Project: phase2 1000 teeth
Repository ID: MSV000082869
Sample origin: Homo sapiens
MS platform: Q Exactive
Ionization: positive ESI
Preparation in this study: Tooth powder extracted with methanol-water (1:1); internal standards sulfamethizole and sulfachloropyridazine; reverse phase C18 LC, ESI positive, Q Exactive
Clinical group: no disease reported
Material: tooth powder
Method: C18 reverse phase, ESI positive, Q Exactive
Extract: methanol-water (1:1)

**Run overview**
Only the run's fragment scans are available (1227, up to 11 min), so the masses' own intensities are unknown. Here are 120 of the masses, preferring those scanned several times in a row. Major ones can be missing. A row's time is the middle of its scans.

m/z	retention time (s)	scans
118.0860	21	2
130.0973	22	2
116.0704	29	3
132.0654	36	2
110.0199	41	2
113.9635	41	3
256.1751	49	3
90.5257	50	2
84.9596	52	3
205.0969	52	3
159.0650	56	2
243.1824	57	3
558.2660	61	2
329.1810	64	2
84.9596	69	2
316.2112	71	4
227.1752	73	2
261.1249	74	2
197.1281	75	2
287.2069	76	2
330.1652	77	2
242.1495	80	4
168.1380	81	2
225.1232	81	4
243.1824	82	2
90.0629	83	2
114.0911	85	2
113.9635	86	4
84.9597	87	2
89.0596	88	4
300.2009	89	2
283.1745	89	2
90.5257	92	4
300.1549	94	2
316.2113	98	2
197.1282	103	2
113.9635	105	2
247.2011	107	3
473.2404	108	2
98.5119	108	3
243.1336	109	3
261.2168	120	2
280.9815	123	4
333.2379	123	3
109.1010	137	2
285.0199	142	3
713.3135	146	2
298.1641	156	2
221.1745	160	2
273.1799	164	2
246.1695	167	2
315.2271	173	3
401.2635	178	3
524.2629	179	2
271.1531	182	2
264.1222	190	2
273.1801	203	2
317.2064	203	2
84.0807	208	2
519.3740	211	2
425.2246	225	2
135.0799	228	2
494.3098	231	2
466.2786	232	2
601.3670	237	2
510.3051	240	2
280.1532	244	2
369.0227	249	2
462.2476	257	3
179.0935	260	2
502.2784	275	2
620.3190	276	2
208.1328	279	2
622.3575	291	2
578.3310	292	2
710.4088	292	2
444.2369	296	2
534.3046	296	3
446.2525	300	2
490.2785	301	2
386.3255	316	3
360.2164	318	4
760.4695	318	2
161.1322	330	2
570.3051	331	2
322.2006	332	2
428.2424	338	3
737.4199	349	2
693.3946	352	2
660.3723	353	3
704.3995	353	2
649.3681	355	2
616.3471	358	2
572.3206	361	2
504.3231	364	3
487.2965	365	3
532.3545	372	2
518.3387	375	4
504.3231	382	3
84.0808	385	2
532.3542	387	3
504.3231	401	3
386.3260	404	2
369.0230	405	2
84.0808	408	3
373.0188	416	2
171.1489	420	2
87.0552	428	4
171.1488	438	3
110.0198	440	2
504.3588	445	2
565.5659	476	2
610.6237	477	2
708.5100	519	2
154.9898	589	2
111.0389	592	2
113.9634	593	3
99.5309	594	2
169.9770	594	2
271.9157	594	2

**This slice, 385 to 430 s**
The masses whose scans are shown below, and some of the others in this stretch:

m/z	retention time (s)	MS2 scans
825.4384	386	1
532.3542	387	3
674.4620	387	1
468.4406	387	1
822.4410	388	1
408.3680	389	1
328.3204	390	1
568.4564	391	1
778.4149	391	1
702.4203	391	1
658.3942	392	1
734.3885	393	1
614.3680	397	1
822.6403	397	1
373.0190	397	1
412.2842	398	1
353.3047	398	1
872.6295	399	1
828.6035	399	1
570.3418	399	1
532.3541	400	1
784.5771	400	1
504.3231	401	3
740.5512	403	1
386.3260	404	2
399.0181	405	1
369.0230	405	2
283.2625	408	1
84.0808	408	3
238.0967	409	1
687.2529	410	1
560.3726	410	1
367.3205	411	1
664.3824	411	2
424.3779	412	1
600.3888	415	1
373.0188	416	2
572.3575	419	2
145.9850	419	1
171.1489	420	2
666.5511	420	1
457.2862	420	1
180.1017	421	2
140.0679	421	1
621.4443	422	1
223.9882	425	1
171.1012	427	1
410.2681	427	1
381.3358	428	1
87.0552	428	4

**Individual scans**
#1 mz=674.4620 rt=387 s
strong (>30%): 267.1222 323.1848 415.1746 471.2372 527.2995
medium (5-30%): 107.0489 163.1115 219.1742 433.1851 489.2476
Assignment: Likely CC(C)(C)c1cc(CCC(=O)OCC(CO)(CO)COC(=O)CCc2cc(C(C)(C)C)c(O)c(C(C)(C)C)c2)cc(C(C)(C)C)c1O (C39H60O8, [M+NH4]+). Confidence 0.77. Likely class: Benzene and substituted derivatives.
Ranked candidates for C39H60O8 [M+NH4]+: 77% CC(C)(C)c1cc(CCC(=O)OCC(CO)(CO)COC(=O)CCc2cc(C(C)(C)C)c(O)c(C(C)(C)C)c2)cc(C(C)(C)C)c1O; 23% not listed

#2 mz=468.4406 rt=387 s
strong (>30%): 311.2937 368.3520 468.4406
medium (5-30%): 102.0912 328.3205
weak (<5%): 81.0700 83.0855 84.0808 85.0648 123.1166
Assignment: [M+H]+ of C29H57NO3; probably CCCCCCCCCCCCCCCCCC(=O)OCCN1C(C)(C)CC(O)CC1(C)C or a near isomer. Confidence 0.71. Likely class: Fatty Acyls.

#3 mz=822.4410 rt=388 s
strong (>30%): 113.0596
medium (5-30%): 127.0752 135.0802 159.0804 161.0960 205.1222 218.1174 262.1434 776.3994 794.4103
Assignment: Precursor loses C2H4 to 794.4103, C2H6O to 776.3994. Fragments with one fitting formula: 135.0802 C9H11O+, 127.0752 C7H11O2+, 113.0596 C6H9O2+. Formula: undetermined. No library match.

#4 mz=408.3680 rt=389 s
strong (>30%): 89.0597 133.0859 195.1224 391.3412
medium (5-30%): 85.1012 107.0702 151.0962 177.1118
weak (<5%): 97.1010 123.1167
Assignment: Precursor loses NH3 to 391.3412. [M+NH4]+ of C22H46O5; a weak lead is 2-[2-[2-(2-tetradecoxyethoxy)ethoxy]ethoxy]ethanol, CCCCCCCCCCCCCCOCCOCCOCCOCCO or something close to it. Confidence 0.68. Likely class: Organooxygen compounds.

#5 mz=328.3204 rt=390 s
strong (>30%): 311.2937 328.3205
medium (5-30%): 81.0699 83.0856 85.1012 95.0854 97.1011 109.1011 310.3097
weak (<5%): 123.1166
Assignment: Precursor loses NH3 to 311.2937, H2O to 310.3097. [M+H]+ of C20H41NO2; probably NAE 18:0, CCCCCCCCCCCCCCCCCC(=O)NCCO or a near isomer. Confidence 0.82. Likely class: Organonitrogen compounds.

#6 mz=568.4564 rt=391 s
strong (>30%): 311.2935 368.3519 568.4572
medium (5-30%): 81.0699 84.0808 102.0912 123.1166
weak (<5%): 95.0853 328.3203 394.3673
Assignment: Ion formula C33H62NO6+; adduct and structure open. Confidence 0.99. Likely class: Fatty Acyls.

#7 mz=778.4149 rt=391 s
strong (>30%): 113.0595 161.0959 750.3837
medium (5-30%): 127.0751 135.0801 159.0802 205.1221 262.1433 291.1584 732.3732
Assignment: Precursor loses C2H4 to 750.3837, C2H6O to 732.3732. Fragments with one fitting formula: 135.0801 C9H11O+, 127.0751 C7H11O2+, 113.0595 C6H9O2+. Formula: undetermined. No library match.

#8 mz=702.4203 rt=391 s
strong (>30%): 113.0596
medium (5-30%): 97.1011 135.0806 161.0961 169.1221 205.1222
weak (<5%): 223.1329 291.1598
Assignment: Tentative composition C39H60NO10+. Confidence 0.51.

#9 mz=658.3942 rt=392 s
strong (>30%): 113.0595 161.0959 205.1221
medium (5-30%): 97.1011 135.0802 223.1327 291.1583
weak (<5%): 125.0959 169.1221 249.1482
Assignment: Fragments with one fitting formula: 135.0802 C9H11O+, 113.0595 C6H9O2+, 97.1011 C7H13+. Candidate ion formulas, none certain: C37H56NO9+ 0.66. The first would be C37H52O9 as [M+NH4]+. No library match.

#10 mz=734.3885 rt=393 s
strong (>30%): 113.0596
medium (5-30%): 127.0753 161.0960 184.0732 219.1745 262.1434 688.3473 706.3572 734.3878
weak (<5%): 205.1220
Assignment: Precursor loses C2H6O to 688.3473. Fragments with one fitting formula: 127.0753 C7H11O2+, 113.0596 C6H9O2+. Candidate ion formulas, none certain: C42H56NO10+ 0.58. The first would be C42H55NO10 as [M+H]+. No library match.

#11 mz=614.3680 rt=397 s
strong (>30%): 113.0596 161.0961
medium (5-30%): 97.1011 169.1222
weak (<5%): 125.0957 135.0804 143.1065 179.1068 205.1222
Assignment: Tentative composition C35H52NO8+. A better scan would help confirm this. Confidence 0.75.

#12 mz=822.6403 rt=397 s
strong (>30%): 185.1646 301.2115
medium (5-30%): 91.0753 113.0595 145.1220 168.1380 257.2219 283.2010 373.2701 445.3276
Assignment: Fragments with one fitting formula: 168.1380 C10H18NO+, 145.1220 C8H17O2+, 113.0595 C6H9O2+, 91.0753 C4H11O2+. Formula: undetermined. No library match.

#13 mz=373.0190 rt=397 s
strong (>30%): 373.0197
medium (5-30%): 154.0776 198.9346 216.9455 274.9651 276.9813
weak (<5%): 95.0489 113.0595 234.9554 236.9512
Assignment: Likely inorganic or metal-containing ion. Confidence 0.80.

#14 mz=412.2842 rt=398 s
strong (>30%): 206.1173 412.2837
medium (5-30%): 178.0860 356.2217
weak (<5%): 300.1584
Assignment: C26H38NO3+; most likely C26H37NO3 as [M+H]+. No structure assigned. Confidence 0.99. Likely class: Benzene and substituted derivatives.

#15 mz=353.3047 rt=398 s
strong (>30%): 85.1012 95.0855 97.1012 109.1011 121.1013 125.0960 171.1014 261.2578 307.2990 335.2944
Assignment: Ion formula C22H41O3+; adduct and structure open. Confidence 0.99.

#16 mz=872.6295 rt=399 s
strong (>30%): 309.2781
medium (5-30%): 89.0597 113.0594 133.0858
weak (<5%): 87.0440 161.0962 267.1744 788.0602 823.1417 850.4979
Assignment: C44H90NO15+; most likely C44H86O15 as [M+NH4]+. No structure assigned. Confidence 0.90.
Ranked candidates for C44H86O15 [M+NH4]+: 20% CCCCCCCCC=CCCCCCCCC(=O)OCCOCCOCCOCCOCCOCCOCCOCCOCCOCCOCCOCCOCCO (in silico); 80% not listed

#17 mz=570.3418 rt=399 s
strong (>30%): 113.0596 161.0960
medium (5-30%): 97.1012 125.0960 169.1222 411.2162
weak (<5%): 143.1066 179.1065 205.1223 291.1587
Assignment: Tentative composition C33H48NO7+. Confidence 0.51.

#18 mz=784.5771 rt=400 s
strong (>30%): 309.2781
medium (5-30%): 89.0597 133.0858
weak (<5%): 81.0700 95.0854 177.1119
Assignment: C40H82NO13+; most likely C40H78O13 as [M+NH4]+. No structure assigned. Confidence 0.98.
Ranked candidates for C40H78O13 [M+NH4]+: 20% CCCCCCCCC=CCCCCCCCC(=O)OCCOCCOCCOCCOCCOCCOCCOCCOCCOCCOCCO (in silico); 80% not listed

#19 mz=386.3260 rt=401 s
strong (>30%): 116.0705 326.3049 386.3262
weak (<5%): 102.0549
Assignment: Ion formula C22H44NO4+; adduct and structure open. Confidence 1.00.

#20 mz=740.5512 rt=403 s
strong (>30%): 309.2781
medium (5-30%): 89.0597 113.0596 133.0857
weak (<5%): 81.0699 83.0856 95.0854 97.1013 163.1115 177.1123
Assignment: C38H78NO12+; most likely C38H74O12 as [M+NH4]+. No structure assigned. Confidence 0.98. Likely class: Fatty Acyls.
Ranked candidates for C38H74O12 [M+NH4]+: 22% CCCCCCCCC=CCCCCCCCC(=O)OCCOCCOCCOCCOCCOCCOCCOCCOCCOCCO (in silico); 78% not listed

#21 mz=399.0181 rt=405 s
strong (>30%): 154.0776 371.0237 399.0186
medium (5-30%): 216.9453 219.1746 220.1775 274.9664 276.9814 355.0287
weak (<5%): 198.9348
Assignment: Formula only (level 4): ion C15H11O13+; adduct uncertain.

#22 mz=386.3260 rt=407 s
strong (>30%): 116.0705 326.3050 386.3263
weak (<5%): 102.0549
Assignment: Ion formula C22H44NO4+; adduct and structure open. Confidence 1.00.

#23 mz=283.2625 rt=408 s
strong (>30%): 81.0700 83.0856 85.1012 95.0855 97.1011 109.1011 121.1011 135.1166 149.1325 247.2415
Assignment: Ion formula C18H35O2+; adduct and structure open. Confidence 1.00.

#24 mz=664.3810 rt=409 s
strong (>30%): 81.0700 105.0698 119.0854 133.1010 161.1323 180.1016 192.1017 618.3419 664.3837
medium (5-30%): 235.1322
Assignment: Tentative composition C39H54NO8+. Confidence 0.77.

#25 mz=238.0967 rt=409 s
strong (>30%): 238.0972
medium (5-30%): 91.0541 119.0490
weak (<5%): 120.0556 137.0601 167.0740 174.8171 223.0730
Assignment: Ion formula C14H12N3O+; adduct and structure open. Confidence 1.00. Likely class: Azoles.

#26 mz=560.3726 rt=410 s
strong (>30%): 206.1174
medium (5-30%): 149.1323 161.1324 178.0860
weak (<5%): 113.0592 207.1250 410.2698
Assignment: Fragments with one fitting formula: 161.1324 C12H17+, 149.1323 C11H17+. Candidate ion formulas, none certain: C36H50NO4+ 0.77. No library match.

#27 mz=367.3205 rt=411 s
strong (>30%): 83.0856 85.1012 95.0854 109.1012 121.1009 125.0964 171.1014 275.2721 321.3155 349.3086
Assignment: Ion formula C23H43O3+; adduct and structure open. Confidence 0.97.

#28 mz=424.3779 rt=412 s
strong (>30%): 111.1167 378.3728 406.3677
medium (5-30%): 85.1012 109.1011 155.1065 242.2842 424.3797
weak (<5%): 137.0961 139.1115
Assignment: C26H50NO3+; most likely C26H49NO3 as [M+H]+. No structure assigned. Confidence 0.99. Likely class: Carboxylic acids and derivatives.
Ranked candidates for C26H49NO3 [M+H]+: 14% CCCCCCCCCCCCCCCCNC(=O)C1CCC(C)(C(=O)O)C1(C)C (in silico); 86% not listed

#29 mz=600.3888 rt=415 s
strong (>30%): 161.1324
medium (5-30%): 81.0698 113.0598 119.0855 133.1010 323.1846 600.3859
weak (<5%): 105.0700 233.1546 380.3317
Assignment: Fragments with one fitting formula: 161.1324 C12H17+, 133.1010 C10H13+, 119.0855 C9H11+, 113.0598 C6H9O2+, 81.0698 C6H9+. Candidate ion formulas, none certain: C35H54NO7+ 0.85. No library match.

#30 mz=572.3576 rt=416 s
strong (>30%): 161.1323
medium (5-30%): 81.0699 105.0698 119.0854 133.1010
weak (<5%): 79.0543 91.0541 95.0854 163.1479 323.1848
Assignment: Tentative composition C33H50NO7+. Confidence 0.67.

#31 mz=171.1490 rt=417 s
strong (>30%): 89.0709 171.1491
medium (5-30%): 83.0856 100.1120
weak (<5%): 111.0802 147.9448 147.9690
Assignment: C9H19N2O+; most likely C9H18N2O as [M+H]+. No structure assigned. Confidence 0.97.
Ranked candidates for C9H18N2O [M+H]+: 24% 1-Cyclohexyl-3-ethylurea, CCNC(=O)NC1CCCCC1; 7% 2-amino-N-cyclohexylpropanamide, CC(N)C(=O)NC1CCCCC1; 69% not listed

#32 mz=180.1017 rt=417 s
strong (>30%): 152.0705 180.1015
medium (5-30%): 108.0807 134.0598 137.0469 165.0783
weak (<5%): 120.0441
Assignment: Ion formula C10H14NO2+; adduct and structure open. Confidence 1.00. Likely class: Benzene and substituted derivatives.

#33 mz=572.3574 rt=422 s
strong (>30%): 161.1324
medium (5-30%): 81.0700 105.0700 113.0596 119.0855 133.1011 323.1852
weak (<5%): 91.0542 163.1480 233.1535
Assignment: Tentative composition C33H50NO7+. Confidence 0.67.

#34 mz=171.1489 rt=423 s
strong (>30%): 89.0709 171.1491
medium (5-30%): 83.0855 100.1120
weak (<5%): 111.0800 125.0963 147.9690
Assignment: C9H19N2O+; most likely C9H18N2O as [M+H]+. No structure assigned. Confidence 0.98.
Ranked candidates for C9H18N2O [M+H]+: 24% 1-Cyclohexyl-3-ethylurea, CCNC(=O)NC1CCCCC1; 7% 2-amino-N-cyclohexylpropanamide, CC(N)C(=O)NC1CCCCC1; 69% not listed

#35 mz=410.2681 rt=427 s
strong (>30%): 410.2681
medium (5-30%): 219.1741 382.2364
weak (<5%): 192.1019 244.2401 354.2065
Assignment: C26H36NO3+; most likely C26H35NO3 as [M+H]+. No structure assigned. Confidence 0.83.
Ranked candidates for C26H35NO3 [M+H]+: 7% CCOc1cncc(C2=CCC3C4CCC5COC(=O)CCC5(C)C4CCC23C)c1; 4% CCOc1cncc(C2=CCC3C4CCC5CC(=O)OCCC5(C)C4CCC23C)c1; 4% CCOC(=O)C=C(C)C=CC1CC1(C)c1ccc2c(c1)C(C)(C)CC(=O)N2C(C)C; 85% not listed

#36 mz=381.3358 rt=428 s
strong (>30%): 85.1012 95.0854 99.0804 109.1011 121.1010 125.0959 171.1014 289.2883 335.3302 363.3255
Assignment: Ion formula C24H45O3+; adduct and structure open. Confidence 0.97.

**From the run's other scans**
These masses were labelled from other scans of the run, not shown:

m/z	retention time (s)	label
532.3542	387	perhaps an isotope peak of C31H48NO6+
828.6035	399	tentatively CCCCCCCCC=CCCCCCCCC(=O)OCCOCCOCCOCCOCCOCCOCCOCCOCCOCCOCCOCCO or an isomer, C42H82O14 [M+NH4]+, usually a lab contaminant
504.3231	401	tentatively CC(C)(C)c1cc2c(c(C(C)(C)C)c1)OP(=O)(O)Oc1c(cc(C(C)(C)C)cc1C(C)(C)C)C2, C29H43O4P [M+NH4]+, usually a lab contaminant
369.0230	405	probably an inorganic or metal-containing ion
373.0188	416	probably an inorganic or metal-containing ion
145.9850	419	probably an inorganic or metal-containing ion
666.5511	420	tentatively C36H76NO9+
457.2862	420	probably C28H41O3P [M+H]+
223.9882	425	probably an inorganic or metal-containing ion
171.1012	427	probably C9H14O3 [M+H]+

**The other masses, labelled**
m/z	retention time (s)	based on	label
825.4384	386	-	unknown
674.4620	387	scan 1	likely CC(C)(C)c1cc(CCC(=O)OCC(CO)(CO)COC(=O)CCc2cc(C(C)(C)C)c(O)c(C(C)(C)C)c2)cc(C(C)(C)C)c1O, C39H60O8 [M+NH4]+, usually a lab contaminant
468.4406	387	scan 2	likely CCCCCCCCCCCCCCCCCC(=O)OCCN1C(C)(C)CC(O)CC1(C)C or an isomer, C29H57NO3 [M+H]+, usually a lab contaminant
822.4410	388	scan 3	unknown
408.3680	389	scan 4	tentatively 2-[2-[2-(2-tetradecoxyethoxy)ethoxy]ethoxy]ethanol or an isomer, C22H46O5 [M+NH4]+, usually a lab contaminant
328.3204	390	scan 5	likely NAE 18:0 or an isomer, C20H41NO2 [M+H]+
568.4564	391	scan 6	C33H62NO6+
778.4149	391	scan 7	unknown
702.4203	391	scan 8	tentatively C39H60NO10+
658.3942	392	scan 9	unknown
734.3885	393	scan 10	unknown
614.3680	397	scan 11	tentatively C35H52NO8+
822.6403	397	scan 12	unknown
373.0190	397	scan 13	probably an inorganic or metal-containing ion
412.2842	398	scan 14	probably C26H37NO3 [M+H]+
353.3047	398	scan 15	C22H41O3+
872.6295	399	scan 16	probably C44H86O15 [M+NH4]+
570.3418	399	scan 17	tentatively C33H48NO7+
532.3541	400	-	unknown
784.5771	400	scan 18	probably C40H78O13 [M+NH4]+
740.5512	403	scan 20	probably C38H74O12 [M+NH4]+
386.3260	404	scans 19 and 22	C22H44NO4+
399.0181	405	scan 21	C15H11O13+
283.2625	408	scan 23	C18H35O2+
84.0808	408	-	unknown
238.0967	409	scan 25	C14H12N3O+
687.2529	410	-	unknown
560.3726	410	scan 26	unknown
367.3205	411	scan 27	C23H43O3+
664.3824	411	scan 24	tentatively C39H54NO8+
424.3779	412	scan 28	probably C26H49NO3 [M+H]+
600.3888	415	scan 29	unknown
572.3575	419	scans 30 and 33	tentatively C33H50NO7+
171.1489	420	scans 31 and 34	probably C9H18N2O [M+H]+
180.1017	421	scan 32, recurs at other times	C10H14NO2+ (perhaps background, or a peak's tail)
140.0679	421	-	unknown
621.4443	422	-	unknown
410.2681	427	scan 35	probably C26H35NO3 [M+H]+
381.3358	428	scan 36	C24H45O3+
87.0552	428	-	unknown